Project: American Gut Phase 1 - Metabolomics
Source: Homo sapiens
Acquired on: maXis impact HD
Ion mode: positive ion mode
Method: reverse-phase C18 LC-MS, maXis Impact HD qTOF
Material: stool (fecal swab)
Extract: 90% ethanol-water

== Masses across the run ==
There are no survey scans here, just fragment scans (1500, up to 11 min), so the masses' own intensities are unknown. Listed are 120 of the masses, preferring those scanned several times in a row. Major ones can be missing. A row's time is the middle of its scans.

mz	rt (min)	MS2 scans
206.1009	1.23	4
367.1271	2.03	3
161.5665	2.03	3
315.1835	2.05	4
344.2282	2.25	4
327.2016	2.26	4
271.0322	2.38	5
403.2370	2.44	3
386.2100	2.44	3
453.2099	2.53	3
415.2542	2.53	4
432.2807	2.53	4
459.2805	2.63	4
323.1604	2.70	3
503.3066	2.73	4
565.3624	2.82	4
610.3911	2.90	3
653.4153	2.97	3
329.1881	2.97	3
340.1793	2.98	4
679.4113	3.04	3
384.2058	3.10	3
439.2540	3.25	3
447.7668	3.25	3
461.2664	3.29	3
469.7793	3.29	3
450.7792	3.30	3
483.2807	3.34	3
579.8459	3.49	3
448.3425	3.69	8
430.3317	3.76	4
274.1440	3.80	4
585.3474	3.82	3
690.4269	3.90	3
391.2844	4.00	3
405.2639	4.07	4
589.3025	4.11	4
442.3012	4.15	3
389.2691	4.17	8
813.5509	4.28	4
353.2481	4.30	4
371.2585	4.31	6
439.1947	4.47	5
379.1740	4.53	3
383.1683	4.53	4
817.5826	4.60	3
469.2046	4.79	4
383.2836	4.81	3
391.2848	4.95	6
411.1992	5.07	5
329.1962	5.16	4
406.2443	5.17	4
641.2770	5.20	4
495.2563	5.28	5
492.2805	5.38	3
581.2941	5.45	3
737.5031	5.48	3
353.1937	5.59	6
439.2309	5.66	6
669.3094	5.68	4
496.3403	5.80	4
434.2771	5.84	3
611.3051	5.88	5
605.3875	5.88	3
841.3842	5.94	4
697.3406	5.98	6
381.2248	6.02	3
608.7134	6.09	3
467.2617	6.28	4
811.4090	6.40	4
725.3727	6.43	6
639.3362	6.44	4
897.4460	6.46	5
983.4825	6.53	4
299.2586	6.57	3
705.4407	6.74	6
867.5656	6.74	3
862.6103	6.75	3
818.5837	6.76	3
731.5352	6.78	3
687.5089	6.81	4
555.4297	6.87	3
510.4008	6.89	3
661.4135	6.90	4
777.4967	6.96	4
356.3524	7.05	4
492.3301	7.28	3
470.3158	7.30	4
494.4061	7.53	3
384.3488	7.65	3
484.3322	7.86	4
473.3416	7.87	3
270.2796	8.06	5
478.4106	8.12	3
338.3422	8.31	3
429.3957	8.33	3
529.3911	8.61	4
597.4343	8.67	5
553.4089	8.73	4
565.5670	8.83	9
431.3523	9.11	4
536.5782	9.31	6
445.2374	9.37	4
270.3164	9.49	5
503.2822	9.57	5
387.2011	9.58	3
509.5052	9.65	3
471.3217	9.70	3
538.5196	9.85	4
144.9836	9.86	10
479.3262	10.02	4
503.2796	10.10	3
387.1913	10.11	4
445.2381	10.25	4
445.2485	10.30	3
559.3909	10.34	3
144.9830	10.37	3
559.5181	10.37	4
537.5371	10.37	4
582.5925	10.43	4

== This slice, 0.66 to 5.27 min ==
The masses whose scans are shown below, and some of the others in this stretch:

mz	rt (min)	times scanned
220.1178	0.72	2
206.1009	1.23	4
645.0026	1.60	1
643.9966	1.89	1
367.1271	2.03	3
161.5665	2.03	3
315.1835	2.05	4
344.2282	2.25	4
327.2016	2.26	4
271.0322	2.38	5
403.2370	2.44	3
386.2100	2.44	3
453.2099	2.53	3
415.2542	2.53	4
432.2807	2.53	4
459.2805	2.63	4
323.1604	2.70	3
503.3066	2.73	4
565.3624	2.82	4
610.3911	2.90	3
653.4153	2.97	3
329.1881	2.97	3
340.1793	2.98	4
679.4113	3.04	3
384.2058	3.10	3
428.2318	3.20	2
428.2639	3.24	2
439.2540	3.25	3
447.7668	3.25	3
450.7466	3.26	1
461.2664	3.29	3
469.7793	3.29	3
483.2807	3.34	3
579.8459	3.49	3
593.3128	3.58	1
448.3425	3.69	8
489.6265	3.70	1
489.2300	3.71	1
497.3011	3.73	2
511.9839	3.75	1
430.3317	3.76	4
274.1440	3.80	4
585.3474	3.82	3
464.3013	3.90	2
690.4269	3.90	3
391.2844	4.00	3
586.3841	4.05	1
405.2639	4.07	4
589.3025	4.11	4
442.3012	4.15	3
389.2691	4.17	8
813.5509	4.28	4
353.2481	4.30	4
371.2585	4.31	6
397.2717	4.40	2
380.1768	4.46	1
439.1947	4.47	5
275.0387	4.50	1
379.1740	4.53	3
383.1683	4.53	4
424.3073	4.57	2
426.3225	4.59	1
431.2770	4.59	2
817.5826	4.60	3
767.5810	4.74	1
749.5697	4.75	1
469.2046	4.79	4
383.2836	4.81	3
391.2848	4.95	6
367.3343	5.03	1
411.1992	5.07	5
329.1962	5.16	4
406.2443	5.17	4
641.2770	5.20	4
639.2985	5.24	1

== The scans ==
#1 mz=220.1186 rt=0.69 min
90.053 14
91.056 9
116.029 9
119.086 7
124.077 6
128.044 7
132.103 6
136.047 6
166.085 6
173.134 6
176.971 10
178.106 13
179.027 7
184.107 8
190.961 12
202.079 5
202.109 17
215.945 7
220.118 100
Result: Ion formula probably C9H18NO5+.

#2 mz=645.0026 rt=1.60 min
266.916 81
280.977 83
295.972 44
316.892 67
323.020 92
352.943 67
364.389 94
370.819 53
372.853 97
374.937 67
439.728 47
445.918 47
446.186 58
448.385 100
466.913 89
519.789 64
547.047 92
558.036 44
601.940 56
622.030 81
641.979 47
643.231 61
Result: Reads as inorganic or metal-containing ion. Confidence 0.65.

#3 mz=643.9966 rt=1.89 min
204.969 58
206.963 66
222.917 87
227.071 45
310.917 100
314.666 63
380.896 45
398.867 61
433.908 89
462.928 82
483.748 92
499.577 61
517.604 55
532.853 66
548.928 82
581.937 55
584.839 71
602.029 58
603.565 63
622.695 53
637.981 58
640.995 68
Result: Reads as inorganic or metal-containing ion. Confidence 0.65.

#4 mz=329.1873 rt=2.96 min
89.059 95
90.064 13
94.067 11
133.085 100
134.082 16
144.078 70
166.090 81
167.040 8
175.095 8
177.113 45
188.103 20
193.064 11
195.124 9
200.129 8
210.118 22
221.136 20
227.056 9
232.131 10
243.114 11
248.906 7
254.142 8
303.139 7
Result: By mass alone: 89.059 C4H9O2+. Often a marker: 89.059 (polyethylene glycol unit); isomers are possible. Candidate ion formulas, none certain: C17H30O4P+ 0.09. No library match.

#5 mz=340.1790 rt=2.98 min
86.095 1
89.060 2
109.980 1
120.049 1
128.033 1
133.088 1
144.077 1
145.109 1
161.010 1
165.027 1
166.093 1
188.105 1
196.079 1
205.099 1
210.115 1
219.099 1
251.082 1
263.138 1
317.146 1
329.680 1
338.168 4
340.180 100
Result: By mass alone: 128.033 C5H6NO3+, 89.060 C4H9O2+. Often a marker: 89.060 (polyethylene glycol unit); isomers are possible. Formula: undetermined. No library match.

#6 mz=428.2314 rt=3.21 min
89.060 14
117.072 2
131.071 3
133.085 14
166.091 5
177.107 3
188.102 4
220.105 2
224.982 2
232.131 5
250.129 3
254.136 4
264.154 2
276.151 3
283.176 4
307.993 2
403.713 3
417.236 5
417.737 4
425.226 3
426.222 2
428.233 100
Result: By mass alone: 131.071 C6H11O3+, 89.060 C4H9O2+. Often a marker: 89.060 (polyethylene glycol unit); isomers are possible. Formula: undetermined. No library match.

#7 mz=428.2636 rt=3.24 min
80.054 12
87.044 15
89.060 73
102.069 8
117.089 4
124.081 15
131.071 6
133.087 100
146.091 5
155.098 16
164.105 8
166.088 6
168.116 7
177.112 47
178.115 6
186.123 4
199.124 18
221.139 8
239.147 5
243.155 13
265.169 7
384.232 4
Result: Ion formula probably C22H38NO7+. The call may need more than this one scan. Confidence 0.53.
Peak formulas, by exact mass: 239.147 = C10H23O6+; 221.139 = C10H21O5+; 177.112 = C8H17O4+; 133.087 = C6H13O3+; 131.071 = C6H11O3+; 89.060 = C4H9O2+; 87.044 = C4H7O2+

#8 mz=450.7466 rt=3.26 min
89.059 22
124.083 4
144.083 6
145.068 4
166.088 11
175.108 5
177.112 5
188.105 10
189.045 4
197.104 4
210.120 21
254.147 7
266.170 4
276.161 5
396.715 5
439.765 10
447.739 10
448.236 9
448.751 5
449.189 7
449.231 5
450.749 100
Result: Mass differences fit 3 H2O to 396.715. By mass alone: 89.059 C4H9O2+. Often a marker: 89.059 (polyethylene glycol unit); isomers are possible. Formula: undetermined. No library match.

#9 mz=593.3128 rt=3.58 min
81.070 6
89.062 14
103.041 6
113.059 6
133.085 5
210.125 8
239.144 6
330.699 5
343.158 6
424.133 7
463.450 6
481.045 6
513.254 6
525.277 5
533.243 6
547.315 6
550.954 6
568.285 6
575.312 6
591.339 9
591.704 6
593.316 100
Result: Ion formula probably C26H50NaO13+. This ion alone may not settle the call.

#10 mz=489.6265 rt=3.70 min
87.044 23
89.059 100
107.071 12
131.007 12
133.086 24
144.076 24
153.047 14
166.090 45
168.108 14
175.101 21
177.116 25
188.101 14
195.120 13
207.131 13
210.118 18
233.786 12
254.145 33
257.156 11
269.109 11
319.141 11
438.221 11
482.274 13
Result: By mass alone: 144.076 C5H10N3O2+, 133.086 C6H13O3+, 107.071 C4H11O3+, 89.059 C4H9O2+, 87.044 C4H7O2+. Often a marker: 133.086 (polyethylene glycol unit), 89.059 (polyethylene glycol unit); isomers are possible. Formula: undetermined. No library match.

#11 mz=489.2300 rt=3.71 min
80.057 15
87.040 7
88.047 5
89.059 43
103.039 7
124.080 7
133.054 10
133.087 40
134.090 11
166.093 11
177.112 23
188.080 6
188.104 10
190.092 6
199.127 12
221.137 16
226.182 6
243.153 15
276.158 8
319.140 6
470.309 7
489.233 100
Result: By mass alone: 103.039 C4H7O3+, 89.059 C4H9O2+. Often a marker: 89.059 (polyethylene glycol unit); isomers are possible. Formula: undetermined. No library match.

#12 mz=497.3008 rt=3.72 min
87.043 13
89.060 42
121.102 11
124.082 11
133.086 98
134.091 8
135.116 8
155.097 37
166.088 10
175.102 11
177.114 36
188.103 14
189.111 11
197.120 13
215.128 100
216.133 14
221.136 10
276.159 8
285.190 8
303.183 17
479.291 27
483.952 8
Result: Mass differences fit H2O to 479.291. By mass alone: 133.086 C6H13O3+, 121.102 C9H13+, 89.060 C4H9O2+. Often a marker: 133.086 (polyethylene glycol unit), 89.060 (polyethylene glycol unit); isomers are possible. Formula: undetermined. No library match.

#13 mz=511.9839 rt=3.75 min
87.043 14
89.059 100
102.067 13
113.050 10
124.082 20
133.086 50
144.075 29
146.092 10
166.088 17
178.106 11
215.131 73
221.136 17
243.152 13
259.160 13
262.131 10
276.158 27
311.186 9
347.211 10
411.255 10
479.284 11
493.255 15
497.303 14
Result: By mass alone: 146.092 C5H12N3O2+, 133.086 C6H13O3+, 89.059 C4H9O2+. Often a marker: 133.086 (polyethylene glycol unit), 89.059 (polyethylene glycol unit); isomers are possible. Formula: undetermined. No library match.

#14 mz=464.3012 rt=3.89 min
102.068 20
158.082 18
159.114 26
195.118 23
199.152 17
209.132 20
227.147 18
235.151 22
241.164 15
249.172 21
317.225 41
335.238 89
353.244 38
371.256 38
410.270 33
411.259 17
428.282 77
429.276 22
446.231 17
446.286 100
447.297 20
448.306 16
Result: Ion C26H42NO6+, likely [M+H]+ of C26H41NO6; structure open.

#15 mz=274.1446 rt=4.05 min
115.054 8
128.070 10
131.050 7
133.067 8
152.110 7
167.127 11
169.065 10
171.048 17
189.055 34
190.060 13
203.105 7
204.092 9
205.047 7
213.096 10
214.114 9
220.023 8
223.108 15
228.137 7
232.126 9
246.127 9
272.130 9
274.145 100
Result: Ion formula probably C16H20NO3+.

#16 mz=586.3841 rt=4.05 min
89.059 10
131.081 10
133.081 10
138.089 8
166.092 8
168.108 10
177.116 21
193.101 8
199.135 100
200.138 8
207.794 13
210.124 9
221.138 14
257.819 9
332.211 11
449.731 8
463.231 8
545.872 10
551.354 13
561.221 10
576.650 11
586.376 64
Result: By mass alone: 131.081 C5H11N2O2+, 89.059 C4H9O2+. Formula: undetermined. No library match.

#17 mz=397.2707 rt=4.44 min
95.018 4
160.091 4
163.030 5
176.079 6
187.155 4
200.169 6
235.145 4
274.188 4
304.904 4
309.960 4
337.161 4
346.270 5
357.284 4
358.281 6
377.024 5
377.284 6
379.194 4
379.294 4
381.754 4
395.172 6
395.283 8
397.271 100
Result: Ion formula probably C24H38NaO3+. This scan alone may not settle the call.

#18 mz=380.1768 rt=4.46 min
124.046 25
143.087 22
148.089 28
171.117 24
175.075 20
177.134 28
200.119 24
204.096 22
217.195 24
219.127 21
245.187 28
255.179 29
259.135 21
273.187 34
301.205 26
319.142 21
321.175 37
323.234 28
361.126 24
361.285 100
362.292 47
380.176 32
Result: Ion formula probably C18H28NaO7+. What was isolated is the M+1 isotope of that ion.

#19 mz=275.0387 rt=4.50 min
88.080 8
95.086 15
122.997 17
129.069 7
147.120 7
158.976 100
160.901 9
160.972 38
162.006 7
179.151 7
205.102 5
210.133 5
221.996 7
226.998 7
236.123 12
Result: Composition C16H13Cl2+; not identified further. This scan alone may not settle the call. Confidence 0.94.
Structure candidates for C16H14Cl2O [M+H-H2O]+, most likely first: 4-(3,4-dichlorophenyl)-1,2,3,4-tetrahydronaphthalen-1-ol, OC1CCC(c2ccc(Cl)c(Cl)c2)c2ccccc21 0.13; something else 0.87
Peak formulas, by exact mass: 158.976 = C7H5Cl2+; 129.069 = C10H9+

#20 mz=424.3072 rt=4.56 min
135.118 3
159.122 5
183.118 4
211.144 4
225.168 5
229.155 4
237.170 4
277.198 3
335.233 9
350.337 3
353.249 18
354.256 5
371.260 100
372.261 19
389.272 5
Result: Composition C24H42NO5+; not identified further. This scan alone may not settle the call.

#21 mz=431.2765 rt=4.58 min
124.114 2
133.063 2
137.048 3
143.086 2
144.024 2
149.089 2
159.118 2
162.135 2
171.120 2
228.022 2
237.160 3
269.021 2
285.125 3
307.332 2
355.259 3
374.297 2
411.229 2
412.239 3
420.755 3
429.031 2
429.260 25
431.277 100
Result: Ion formula probably C24H40NaO5+.

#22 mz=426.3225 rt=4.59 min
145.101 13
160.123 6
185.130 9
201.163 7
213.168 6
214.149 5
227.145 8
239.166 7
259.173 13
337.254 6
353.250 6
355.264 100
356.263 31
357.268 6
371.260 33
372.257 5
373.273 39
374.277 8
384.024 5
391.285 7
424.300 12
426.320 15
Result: [M+NH4]+ of C24H40O5; probably cholic acid, CC(CCC(=O)O)C1CCC2C3C(O)CC4CC(O)CCC4(C)C3CC(O)C12C or a near isomer. Confidence 0.89. Class: Steroids and steroid derivatives.
Structure candidates for C24H40O5 [M+NH4]+, most likely first: cholic acid, CC(CCC(=O)O)C1CCC2C3C(O)CC4CC(O)CCC4(C)C3CC(O)C12C 0.10; 1beta,3alpha,7alpha-Trihydroxy-5beta-cholan-24-oic Acid, CC(CCC(=O)O)C1CCC2C3C(O)CC4CC(O)CC(O)C4(C)C3CCC12C 0.06; 1,3,12-Trihydroxycholan-24-oic acid, CC(CCC(=O)O)C1CCC2C3CCC4CC(O)CC(O)C4(C)C3CC(O)C12C 0.05; avicholic acid, CC(CCC(=O)O)C1C(O)CC2C3C(O)CC4CC(O)CCC4(C)C3CCC21C 0.05; something else 0.74
Peak formulas, by exact mass: 426.320 = precursor; 391.285 = C24H39O4+; 373.273 = C24H37O3+; 355.264 = C24H35O2+; 337.254 = C24H33O+; 201.163 = C15H21+; 145.101 = C11H13+

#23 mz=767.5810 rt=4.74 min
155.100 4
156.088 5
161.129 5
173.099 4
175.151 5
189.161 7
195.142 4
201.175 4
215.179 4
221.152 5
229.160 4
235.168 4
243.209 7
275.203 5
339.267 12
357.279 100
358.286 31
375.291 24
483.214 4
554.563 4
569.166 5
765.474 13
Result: Ion formula probably C48H79O7+. This ion alone may not settle the call. Confidence 0.74.
Peak formulas, by exact mass: 358.286 = C24H38O2+•; 357.279 = C24H37O2+; 339.267 = C24H35O+; 243.209 = C18H27+; 235.168 = C15H23O2+; 215.179 = C16H23+

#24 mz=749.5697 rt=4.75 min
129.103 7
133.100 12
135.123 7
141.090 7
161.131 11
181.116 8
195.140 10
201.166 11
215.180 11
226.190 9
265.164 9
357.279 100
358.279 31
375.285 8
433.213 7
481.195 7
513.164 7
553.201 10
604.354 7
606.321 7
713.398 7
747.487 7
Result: Ion formula probably C48H77O6+. Confidence 0.76.
Peak formulas, by exact mass: 357.279 = C24H37O2+; 265.164 = C12H25O6+; 215.180 = C16H23+; 161.131 = C12H17+; 141.090 = C8H13O2+

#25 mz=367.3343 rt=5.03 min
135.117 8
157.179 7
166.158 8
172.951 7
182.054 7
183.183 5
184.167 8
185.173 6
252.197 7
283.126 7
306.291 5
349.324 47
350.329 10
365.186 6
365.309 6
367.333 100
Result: Mass differences fit H2O to 349.324. By mass alone: 135.117 C10H15+. Formula: undetermined. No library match.

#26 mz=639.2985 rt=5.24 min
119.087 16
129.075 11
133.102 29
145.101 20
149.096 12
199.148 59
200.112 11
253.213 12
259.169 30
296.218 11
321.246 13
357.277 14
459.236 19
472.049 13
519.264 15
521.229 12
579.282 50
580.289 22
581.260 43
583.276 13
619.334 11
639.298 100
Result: Ion formula probably C30H48NaO13+. This scan alone may not settle the call. Confidence 0.73.
Peak formulas, by exact mass: 639.298 = precursor; 583.276 = C29H43O12+; 580.289 = C30H44O11+•; 579.282 = C30H43O11+; 459.236 = C24H36NaO7+; 259.169 = C17H23O2+; 253.213 = C14H30NaO2+; 199.148 = C15H19+; 149.096 = C10H13O+; 145.101 = C11H13+; 133.102 = C10H13+

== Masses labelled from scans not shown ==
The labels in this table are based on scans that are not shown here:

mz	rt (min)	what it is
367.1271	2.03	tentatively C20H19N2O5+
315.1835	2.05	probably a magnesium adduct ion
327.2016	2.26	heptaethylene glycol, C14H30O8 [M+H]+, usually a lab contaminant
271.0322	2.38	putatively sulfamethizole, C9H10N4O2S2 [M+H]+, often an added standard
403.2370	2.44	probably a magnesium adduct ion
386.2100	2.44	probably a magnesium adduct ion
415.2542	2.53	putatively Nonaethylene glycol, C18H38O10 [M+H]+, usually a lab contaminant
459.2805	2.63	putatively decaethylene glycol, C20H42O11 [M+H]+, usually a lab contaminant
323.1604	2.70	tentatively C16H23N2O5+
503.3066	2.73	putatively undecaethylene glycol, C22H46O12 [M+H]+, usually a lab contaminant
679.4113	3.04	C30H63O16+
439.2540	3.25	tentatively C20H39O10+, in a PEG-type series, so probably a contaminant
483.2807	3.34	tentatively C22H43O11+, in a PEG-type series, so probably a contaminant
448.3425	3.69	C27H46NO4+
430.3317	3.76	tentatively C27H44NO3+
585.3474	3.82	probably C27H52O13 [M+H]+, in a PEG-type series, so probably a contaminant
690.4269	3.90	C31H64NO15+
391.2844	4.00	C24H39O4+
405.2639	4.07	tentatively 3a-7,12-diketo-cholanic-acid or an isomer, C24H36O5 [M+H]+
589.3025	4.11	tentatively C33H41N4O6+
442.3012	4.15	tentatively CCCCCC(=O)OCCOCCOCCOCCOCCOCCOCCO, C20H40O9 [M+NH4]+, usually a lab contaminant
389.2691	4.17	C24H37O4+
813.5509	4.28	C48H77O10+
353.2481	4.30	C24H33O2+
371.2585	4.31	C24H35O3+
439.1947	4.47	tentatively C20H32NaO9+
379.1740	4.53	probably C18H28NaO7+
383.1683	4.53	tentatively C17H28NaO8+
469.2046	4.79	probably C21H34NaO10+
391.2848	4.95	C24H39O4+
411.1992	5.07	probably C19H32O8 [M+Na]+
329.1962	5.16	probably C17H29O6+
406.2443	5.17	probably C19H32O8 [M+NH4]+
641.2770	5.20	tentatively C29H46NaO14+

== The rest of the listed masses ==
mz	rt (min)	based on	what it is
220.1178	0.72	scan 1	tentatively C9H18NO5+
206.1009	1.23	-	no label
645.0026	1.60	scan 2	probably an inorganic or metal-containing ion
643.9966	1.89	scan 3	probably an inorganic or metal-containing ion
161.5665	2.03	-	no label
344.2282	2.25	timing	probably [M+NH4]+ of the molecule that gives 327.2016 (heptaethylene glycol), usually a lab contaminant
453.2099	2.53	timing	probably [M+K]+ of the molecule that gives 415.2542 (putatively Nonaethylene glycol), usually a lab contaminant
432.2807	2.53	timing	probably [M+NH4]+ of the molecule that gives 415.2542 (putatively Nonaethylene glycol), usually a lab contaminant
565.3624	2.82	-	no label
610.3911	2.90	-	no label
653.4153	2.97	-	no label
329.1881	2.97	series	likely an ethoxylated polymer, in a series with steps of C2H4O
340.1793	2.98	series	likely an ethoxylated polymer, in a series with steps of C2H4O
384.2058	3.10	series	likely an ethoxylated polymer, in a series with steps of C2H4O
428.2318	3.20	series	likely an ethoxylated polymer, in a series with steps of C2H4O
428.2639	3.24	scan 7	tentatively C22H38NO7+
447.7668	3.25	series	likely an ethoxylated polymer, in a series with steps of C2H4O
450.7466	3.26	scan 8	no label
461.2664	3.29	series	likely an ethoxylated polymer, in a series with steps of C2H4O
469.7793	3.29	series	likely an ethoxylated polymer, in a series with steps of C2H4O
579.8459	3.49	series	likely an ethoxylated polymer, in a series with steps of C2H4O
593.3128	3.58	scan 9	tentatively C26H50NaO13+
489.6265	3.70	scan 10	no label
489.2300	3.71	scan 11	no label
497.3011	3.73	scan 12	no label
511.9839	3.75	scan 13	no label
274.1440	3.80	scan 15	tentatively C16H20NO3+
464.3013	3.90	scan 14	probably C26H41NO6 [M+H]+
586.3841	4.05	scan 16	no label
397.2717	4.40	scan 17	tentatively C24H38NaO3+
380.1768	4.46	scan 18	perhaps an isotope peak of C18H28NaO7+
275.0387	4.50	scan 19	probably C16H13Cl2+
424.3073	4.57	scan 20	probably C24H42NO5+
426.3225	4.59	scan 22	likely cholic acid or an isomer, C24H40O5 [M+NH4]+
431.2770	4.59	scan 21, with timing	probably [M+Na]+ of the molecule that gives 426.3225 (likely cholic acid or an isomer)
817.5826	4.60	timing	probably [2M+H]+ of the molecule that gives 426.3225 (likely cholic acid or an isomer)
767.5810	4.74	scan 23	tentatively C48H79O7+
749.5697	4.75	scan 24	tentatively C48H77O6+
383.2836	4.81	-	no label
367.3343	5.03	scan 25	no label
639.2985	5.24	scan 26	tentatively C30H48NaO13+

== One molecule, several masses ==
- At 2.26 min, 2 masses probably come from one molecule, heptaethylene glycol (C14H30O8), usually a lab contaminant: 327.2016 [M+H]+ and 344.2282 [M+NH4]+.
- At 2.53 min, 3 masses probably come from one molecule, putatively Nonaethylene glycol (C18H38O10), usually a lab contaminant: 415.2542 [M+H]+, 432.2807 [M+NH4]+ and 453.2099 [M+K]+.
- At 4.59 min, 3 masses probably come from one molecule, likely cholic acid or an isomer (C24H40O5): 426.3225 [M+NH4]+, 431.2770 [M+Na]+ and 817.5826 [2M+H]+.